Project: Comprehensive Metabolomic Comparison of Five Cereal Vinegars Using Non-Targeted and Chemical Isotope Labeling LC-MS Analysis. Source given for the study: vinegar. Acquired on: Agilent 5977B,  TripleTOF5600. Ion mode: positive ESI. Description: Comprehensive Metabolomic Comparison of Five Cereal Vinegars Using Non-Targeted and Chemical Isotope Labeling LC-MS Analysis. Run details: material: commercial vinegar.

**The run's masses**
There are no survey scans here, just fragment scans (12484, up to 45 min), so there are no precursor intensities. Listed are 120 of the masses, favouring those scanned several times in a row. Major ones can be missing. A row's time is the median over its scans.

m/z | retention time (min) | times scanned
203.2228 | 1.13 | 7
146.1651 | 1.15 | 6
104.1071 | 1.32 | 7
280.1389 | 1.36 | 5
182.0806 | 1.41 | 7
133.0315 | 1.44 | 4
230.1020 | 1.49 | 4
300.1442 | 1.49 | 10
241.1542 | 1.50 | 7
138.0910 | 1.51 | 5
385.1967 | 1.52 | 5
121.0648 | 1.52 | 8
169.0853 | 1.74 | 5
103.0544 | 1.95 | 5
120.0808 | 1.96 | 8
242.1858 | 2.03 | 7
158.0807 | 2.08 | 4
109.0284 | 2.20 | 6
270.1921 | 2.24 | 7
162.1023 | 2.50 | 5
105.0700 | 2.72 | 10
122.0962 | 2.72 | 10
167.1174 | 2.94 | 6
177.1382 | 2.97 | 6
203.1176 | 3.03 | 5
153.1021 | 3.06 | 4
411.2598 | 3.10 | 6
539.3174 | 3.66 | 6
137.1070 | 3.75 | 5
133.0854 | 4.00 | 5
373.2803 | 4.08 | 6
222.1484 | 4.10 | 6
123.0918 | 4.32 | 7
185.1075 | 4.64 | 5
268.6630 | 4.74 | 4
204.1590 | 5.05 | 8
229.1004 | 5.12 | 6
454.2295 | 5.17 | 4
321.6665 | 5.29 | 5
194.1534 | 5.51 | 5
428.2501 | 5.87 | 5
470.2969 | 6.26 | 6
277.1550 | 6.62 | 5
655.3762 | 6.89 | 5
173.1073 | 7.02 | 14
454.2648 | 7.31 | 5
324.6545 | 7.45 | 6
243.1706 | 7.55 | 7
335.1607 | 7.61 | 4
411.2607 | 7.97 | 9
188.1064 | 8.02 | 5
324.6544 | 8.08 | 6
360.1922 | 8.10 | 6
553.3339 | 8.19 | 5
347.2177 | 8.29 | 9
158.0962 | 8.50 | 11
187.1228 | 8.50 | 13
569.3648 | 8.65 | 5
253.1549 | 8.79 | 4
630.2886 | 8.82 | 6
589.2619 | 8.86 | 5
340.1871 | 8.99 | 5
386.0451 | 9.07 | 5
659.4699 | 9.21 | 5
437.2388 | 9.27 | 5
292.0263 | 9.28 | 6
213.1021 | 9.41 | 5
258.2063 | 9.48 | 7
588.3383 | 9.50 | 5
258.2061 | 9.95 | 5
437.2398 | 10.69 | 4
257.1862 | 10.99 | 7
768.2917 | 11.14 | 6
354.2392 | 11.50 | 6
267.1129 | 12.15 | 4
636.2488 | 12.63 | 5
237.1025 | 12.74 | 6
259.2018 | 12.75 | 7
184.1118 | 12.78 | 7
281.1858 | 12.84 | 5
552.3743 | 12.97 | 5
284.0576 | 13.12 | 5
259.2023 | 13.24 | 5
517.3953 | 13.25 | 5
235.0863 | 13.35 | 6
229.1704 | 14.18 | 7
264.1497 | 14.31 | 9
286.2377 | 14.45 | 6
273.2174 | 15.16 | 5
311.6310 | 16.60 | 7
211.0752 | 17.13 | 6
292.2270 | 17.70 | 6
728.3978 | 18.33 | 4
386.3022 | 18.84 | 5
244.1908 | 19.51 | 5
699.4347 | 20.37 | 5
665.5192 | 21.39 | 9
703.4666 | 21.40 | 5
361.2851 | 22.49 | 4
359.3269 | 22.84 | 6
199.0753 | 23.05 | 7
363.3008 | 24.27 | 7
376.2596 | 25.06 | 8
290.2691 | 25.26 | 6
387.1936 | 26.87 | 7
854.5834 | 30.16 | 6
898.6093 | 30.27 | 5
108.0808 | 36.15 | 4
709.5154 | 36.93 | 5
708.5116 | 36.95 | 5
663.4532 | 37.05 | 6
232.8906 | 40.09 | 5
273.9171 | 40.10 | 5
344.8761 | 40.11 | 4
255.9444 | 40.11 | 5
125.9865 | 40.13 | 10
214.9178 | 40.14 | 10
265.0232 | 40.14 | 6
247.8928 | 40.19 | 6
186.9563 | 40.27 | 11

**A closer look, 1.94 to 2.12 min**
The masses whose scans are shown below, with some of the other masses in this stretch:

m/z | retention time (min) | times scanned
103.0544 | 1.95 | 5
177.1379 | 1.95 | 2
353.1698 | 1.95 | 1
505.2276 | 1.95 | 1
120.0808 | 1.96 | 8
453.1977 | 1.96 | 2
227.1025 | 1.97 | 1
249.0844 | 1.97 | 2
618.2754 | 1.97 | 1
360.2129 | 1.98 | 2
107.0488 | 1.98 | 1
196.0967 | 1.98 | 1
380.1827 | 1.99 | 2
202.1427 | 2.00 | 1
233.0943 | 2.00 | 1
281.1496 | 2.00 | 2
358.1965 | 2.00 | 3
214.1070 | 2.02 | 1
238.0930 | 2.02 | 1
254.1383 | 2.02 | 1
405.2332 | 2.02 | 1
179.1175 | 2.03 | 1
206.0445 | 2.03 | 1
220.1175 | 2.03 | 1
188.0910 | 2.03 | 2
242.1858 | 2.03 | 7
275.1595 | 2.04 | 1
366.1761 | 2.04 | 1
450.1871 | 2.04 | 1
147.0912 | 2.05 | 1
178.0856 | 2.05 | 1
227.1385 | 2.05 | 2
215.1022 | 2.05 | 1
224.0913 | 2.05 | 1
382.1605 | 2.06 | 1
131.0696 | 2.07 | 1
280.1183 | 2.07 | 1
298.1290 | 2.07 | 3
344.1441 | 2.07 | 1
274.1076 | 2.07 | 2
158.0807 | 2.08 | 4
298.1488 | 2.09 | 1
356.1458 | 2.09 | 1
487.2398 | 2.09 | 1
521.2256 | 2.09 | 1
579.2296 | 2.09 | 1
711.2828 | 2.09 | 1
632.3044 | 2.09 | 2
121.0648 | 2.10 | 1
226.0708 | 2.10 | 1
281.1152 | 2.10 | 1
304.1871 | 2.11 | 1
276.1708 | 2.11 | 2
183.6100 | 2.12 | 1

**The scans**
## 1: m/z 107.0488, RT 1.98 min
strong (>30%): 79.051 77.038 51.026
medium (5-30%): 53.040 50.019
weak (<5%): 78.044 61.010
Mass differences fit CH2O to 77.038. Tentative composition C7H7O+. May be an in-source fragment.

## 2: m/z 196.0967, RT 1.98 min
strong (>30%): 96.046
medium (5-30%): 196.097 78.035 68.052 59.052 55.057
The ion is C10H14NO3+. Another ion of the same compound would help confirm this. Confidence 0.91.

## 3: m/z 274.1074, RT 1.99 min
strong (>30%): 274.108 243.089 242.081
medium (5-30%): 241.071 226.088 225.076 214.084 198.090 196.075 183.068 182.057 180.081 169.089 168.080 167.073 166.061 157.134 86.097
The ion is C15H16NO4+. Confidence 0.96.

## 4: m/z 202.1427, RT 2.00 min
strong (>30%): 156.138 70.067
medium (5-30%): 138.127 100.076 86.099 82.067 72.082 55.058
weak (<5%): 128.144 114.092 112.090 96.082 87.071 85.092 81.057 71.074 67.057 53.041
Mass differences fit CH2O2 to 156.138. Ion C10H20NO3+, likely [M+H]+ of C10H19NO3; structure open. A better scan would help confirm this. Confidence 0.91.
Chance of each structure for C10H19NO3 [M+H]+:
CC(=O)C(C)NC(CC(C)C)C(=O)O (in silico), p=0.15
4-methyl-2-(2-oxobutylamino)pentanoic acid, CCC(=O)CNC(CC(C)C)C(=O)O, p=0.06
none of these, p=0.79

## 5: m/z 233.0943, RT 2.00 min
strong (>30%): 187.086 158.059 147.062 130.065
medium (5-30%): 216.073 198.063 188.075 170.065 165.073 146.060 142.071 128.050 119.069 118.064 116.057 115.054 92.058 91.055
Small ions: 128.050 C9H6N+, 91.055 C7H7+.

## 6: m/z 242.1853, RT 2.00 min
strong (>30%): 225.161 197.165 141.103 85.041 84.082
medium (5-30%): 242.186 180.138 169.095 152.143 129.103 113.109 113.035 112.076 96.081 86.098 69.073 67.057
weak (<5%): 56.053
Fragment formulas: 225.161 C12H21N2O2+, 197.165 C11H21N2O+, 152.143 C10H18N+, 141.103 C7H13N2O+, 113.035 C4H5N2O2+, 112.076 C6H10NO+. Ion C12H24N3O2+, likely [M+H]+ of C12H23N3O2; structure open. Confidence 0.72.
Chance of each structure for C12H23N3O2 [M+H]+:
3-(4-aminobutyl)-6-(2-methylpropyl)piperazine-2,5-dione, CC(C)CC1NC(=O)C(CCCCN)NC1=O, p=0.40
3-(4-aminobutyl)-6-[(2S)-butan-2-yl]piperazine-2,5-dione, CCC(C)C1NC(=O)C(CCCCN)NC1=O (in silico), p=0.10
none of these, p=0.50

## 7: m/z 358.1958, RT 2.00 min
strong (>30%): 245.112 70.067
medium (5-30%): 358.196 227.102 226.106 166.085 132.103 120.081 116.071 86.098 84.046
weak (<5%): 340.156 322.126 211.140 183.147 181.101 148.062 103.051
Fragments: 245.112 C10H17N2O5+, 227.102 C10H15N2O4+, 120.081 C8H10N+. [M+H]+ of C16H27N3O6; a weak lead is Ile-Pro-Glu, CCC(C)C(N)C(=O)N1CCCC1C(=O)NC(CCC(=O)O)C(=O)O or something close to it. Confidence 0.52.
Chance of each structure for C16H27N3O6 [M+H]+:
Ile-Pro-Glu, CCC(C)C(N)C(=O)N1CCCC1C(=O)NC(CCC(=O)O)C(=O)O, p=0.12
Leu-Pro-Glu, CC(C)CC(N)C(=O)N1CCCC1C(=O)NC(CCC(=O)O)C(=O)O, p=0.10
none of these, p=0.78

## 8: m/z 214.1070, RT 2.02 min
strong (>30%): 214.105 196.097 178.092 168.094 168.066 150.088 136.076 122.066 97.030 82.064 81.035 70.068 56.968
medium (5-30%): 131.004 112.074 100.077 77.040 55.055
Mass differences fit H2O to 196.097, C2H6O to 168.066, C5H8O4 to 82.064. Fragments: 196.097 C10H14NO3+, 168.066 C8H10NO3+, 136.076 C8H10NO+, 82.064 C5H8N+. Ion C10H16NO4+, likely [M+H]+ of C10H15NO4; structure open.

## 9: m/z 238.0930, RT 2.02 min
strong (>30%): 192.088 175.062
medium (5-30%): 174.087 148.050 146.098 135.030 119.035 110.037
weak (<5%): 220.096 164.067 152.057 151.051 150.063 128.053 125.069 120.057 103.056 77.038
Assigned product ions: 192.088 C8H10N5O+, 175.062 C8H7N4O+, 148.050 C7H6N3O+, 135.030 C5H3N4O+, 119.035 C5H3N4+. Ion C9H12N5O3+, likely [M+H]+ of C9H11N5O3; structure open. Confidence 0.97.
Chance of each structure for C9H11N5O3 [M+H]+:
2-[(6-oxo-1,7-dihydropurin-2-yl)amino]butanoic acid, CCC(Nc1nc2nc[nH]c2c(=O)[nH]1)C(=O)O, p=0.45
Sepiapterin, CC(O)C(=O)C1=Nc2c([nH]c(N)nc2=O)NC1, p=0.10
CC1(O)Nc2nc3nc[nH]c3c(=O)n2C1(C)O, p=0.06
none of these, p=0.39

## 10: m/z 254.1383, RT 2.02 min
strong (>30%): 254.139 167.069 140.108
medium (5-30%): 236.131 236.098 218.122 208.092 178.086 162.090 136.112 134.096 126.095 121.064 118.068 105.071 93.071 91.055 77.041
Ion C13H20NO4+, likely [M+H]+ of C13H19NO4; structure open. Confidence 0.81.
Chance of each structure for C13H19NO4 [M+H]+:
4-(morpholin-4-ylmethyl)-5-propylfuran-2-carboxylic acid, CCCc1oc(C(=O)O)cc1CN1CCOCC1, p=0.20
CCCc1oc(C(=O)O)cc1CN1CCC(O)C1 (in silico), p=0.03
none of these, p=0.77

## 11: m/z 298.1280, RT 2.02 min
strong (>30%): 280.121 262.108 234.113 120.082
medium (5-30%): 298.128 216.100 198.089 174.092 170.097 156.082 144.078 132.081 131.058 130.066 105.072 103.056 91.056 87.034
Assigned product ions: 262.108 C14H16NO4+, 234.113 C13H16NO3+, 132.081 C9H10N+, 120.082 C8H10N+. Ion C14H20NO6+, likely [M+H]+ of C14H19NO6; structure open. Confidence 0.94.
Chance of each structure for C14H19NO6 [M+H]+:
O=C(O)C(Cc1ccccc1)NCC1(O)OCC(O)C1O, p=0.24
O=C(O)C(Cc1ccccc1)NCC(=O)C(O)C(O)CO, p=0.19
none of these, p=0.57

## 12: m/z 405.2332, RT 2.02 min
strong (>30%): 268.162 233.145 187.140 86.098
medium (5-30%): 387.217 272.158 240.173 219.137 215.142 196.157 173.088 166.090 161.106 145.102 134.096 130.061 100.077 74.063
Tentative composition C17H33N4O7+. A better scan would help confirm this.

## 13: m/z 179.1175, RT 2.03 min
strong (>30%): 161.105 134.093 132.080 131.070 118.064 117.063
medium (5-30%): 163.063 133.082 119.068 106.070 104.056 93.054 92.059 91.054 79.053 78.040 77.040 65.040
The ion is C10H15N2O+. Another ion of the same compound would help confirm this. Some main peaks are unassigned, so the spectrum may be mixed.

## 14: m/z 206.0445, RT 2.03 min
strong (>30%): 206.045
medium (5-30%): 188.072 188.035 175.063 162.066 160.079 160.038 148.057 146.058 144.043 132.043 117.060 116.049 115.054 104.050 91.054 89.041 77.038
The ion is C10H8NO4+. Confidence 1.00.

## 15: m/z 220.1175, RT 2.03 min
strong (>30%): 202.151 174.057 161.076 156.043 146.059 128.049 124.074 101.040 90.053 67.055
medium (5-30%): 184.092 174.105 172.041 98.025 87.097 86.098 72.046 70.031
Small ions: 101.040 C8H5+, 67.055 C5H7+.

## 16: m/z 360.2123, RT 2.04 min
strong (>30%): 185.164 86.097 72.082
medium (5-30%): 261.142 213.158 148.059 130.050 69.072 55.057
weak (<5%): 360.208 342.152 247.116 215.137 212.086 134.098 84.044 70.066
Fragments: 185.164 C10H21N2O+, 86.097 C5H12N+. Ion C16H30N3O6+, likely [M+H]+ of C16H29N3O6; structure open. Confidence 0.96.
Chance of each structure for C16H29N3O6 [M+H]+:
Ile-Val-Glu, CCC(C)C(N)C(=O)NC(C(=O)NC(CCC(=O)O)C(=O)O)C(C)C, p=0.48
Leu-Val-Glu, CC(C)CC(N)C(=O)NC(C(=O)NC(CCC(=O)O)C(=O)O)C(C)C, p=0.06
Val-Ile-Glu, CCC(C)C(NC(=O)C(N)C(C)C)C(=O)NC(CCC(=O)O)C(=O)O, p=0.04
none of these, p=0.42

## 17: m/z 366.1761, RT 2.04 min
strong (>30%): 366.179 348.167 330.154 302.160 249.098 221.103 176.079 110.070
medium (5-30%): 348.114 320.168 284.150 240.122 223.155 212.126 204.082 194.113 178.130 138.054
Mass differences fit H2O to 348.167, 2 H2O to 330.154, CH2O2 + H2O to 302.160. Ion C16H24N5O5+, likely [M+H]+ of C16H23N5O5; structure open. Confidence 0.79.

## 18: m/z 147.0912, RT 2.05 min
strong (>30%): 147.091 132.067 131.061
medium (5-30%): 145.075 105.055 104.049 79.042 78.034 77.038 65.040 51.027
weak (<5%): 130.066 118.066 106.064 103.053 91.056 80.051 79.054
[M+H]+ of Dimethylbenzimidazole (C9H10N2); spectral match. Cc1cc2nc[nH]c2cc1C

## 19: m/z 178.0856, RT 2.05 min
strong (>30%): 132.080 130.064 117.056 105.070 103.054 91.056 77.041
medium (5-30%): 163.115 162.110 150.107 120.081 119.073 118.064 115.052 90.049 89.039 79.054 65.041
The ion is C10H12NO2+. May be an in-source fragment. Confidence 1.00.

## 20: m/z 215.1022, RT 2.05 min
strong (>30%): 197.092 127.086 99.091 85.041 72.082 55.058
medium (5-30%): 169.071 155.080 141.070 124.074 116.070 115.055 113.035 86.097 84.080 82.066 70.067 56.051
Ion C9H15N2O4+, likely [M+H]+ of C9H14N2O4; structure open. Confidence 0.90.

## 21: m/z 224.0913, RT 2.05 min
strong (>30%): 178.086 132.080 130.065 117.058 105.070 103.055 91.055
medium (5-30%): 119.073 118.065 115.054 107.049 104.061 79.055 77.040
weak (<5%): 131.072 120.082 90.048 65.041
The ion is C11H14NO4+. Confidence 1.00.

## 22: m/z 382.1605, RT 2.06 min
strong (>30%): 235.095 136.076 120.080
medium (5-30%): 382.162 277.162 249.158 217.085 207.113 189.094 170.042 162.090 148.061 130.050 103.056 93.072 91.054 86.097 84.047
Fragment formulas: 207.113 C11H15N2O2+, 148.061 C5H10NO4+, 136.076 C8H10NO+, 120.080 C8H10N+. [M+H]+ of C17H23N3O7; a weak lead is Phe-Ser-Glu, NC(Cc1ccccc1)C(=O)NC(CO)C(=O)NC(CCC(=O)O)C(=O)O or something close to it. Confidence 0.52.
Chance of each structure for C17H23N3O7 [M+H]+:
Phe-Ser-Glu, NC(Cc1ccccc1)C(=O)NC(CO)C(=O)NC(CCC(=O)O)C(=O)O, p=0.21
none of these, p=0.79

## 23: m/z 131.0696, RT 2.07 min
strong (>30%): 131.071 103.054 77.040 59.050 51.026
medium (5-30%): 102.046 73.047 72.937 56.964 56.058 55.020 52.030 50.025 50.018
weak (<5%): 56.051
Tentative composition C6H11O3+.

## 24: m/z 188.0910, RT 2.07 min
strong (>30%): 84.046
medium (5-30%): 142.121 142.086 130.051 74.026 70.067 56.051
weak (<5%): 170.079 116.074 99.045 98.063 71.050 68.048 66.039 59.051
Mass differences fit CH2O2 to 142.086. Tentative composition C8H14NO4+. A better scan would help confirm this. Some main peaks are unassigned, so the spectrum may be mixed.

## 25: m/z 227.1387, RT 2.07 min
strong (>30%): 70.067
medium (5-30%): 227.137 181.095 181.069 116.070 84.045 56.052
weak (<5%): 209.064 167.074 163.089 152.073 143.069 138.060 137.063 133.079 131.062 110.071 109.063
Tentative composition C11H19N2O3+. Another ion of the same compound would help confirm this. Some main peaks are unassigned, so the spectrum may be mixed.

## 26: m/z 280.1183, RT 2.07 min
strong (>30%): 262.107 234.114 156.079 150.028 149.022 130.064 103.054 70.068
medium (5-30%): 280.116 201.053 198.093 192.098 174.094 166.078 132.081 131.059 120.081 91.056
Appears at about the same time as scan 11, and the two masses fit one molecule, C14H19NO6, as [M+H]+ there and [M+H-H2O]+ here. That would make the ion C14H18NO5+.

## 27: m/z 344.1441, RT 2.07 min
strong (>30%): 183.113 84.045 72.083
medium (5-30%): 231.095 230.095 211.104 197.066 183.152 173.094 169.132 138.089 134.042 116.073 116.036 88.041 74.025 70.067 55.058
Fragment formulas: 197.066 C6H13O7+, 183.113 C9H15N2O2+, 84.045 C4H6NO+, 74.025 C2H4NO2+. Tentative composition C14H22N3O7+.

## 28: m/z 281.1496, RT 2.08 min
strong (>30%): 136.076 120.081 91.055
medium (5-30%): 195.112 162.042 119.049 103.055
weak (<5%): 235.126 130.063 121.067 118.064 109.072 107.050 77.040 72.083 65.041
Tyrosyl-Valine, CC(C)C(NC(=O)C(N)Cc1ccc(O)cc1)C(=O)O or a close isomer (C14H20N2O4, [M+H]+). Confidence 0.95. Likely class: Carboxylic acids and derivatives.

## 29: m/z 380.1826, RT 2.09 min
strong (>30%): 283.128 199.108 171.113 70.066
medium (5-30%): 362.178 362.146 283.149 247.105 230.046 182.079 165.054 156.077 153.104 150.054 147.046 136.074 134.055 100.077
Small ions: 70.066 C4H8N+. Commonly read as 70.066 (proline immonium), though other structures fit.

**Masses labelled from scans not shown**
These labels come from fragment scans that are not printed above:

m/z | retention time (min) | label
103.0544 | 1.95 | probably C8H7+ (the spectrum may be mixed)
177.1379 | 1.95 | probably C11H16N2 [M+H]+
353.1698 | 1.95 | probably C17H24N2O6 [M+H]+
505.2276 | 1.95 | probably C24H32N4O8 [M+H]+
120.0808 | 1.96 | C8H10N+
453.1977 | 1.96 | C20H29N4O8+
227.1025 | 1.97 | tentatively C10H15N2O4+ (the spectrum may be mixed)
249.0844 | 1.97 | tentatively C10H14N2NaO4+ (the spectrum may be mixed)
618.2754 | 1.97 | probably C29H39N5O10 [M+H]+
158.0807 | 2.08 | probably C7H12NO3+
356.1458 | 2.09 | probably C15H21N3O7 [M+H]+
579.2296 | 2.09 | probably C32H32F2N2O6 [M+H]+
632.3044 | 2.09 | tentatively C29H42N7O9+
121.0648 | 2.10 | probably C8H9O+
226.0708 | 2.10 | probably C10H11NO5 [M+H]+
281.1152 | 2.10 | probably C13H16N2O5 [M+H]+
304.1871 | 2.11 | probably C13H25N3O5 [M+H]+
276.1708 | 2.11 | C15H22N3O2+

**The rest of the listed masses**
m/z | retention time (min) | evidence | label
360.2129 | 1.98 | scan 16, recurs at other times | probably C16H29N3O6 [M+H]+ (perhaps background, or a peak's tail)
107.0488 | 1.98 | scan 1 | tentatively C7H7O+
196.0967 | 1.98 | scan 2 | probably C10H14NO3+
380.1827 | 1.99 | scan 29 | unlabelled
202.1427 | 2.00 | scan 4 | probably C10H19NO3 [M+H]+
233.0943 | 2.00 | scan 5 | unlabelled
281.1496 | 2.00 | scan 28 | Tyrosyl-Valine or an isomer, C14H20N2O4 [M+H]+
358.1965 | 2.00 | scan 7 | tentatively Ile-Pro-Glu or an isomer, C16H27N3O6 [M+H]+
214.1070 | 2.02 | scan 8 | probably C10H15NO4 [M+H]+
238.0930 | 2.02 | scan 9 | probably C9H11N5O3 [M+H]+
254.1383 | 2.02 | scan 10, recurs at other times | probably C13H19NO4 [M+H]+ (perhaps background, or a peak's tail)
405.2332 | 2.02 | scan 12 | tentatively C17H33N4O7+
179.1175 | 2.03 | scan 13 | probably C10H15N2O+ (the spectrum may be mixed)
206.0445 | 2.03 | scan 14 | C10H8NO4+
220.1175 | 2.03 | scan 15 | unlabelled
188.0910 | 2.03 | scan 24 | tentatively C8H14NO4+ (the spectrum may be mixed)
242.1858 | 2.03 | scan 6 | probably C12H23N3O2 [M+H]+
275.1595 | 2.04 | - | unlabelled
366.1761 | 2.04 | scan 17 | probably C16H23N5O5 [M+H]+
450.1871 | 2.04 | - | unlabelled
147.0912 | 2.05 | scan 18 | putatively Dimethylbenzimidazole, C9H10N2 [M+H]+
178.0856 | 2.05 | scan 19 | C10H12NO2+
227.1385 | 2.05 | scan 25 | tentatively C11H19N2O3+ (the spectrum may be mixed)
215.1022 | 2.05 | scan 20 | probably C9H14N2O4 [M+H]+
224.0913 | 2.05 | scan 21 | C11H14NO4+
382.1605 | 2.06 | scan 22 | tentatively Phe-Ser-Glu or an isomer, C17H23N3O7 [M+H]+
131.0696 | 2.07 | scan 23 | tentatively C6H11O3+
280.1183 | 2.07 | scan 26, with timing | probably [M+H-H2O]+ of the molecule that gives 298.1290 (C14H19NO6)
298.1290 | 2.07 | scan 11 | probably C14H19NO6 [M+H]+
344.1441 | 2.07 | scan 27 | tentatively C14H22N3O7+
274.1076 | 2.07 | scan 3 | C15H16NO4+
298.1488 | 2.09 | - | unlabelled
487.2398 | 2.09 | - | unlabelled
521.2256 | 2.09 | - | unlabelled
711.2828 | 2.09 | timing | probably [2M+H]+ of the molecule that gives 356.1458 (C15H21N3O7)
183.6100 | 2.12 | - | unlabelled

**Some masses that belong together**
- At 2.07 min, 2 masses probably come from one molecule, C14H19NO6: 298.1290 [M+H]+ and 280.1183 [M+H-H2O]+.
- At 2.09 min, 2 masses probably come from one molecule, C15H21N3O7: 356.1458 [M+H]+ and 711.2828 [2M+H]+.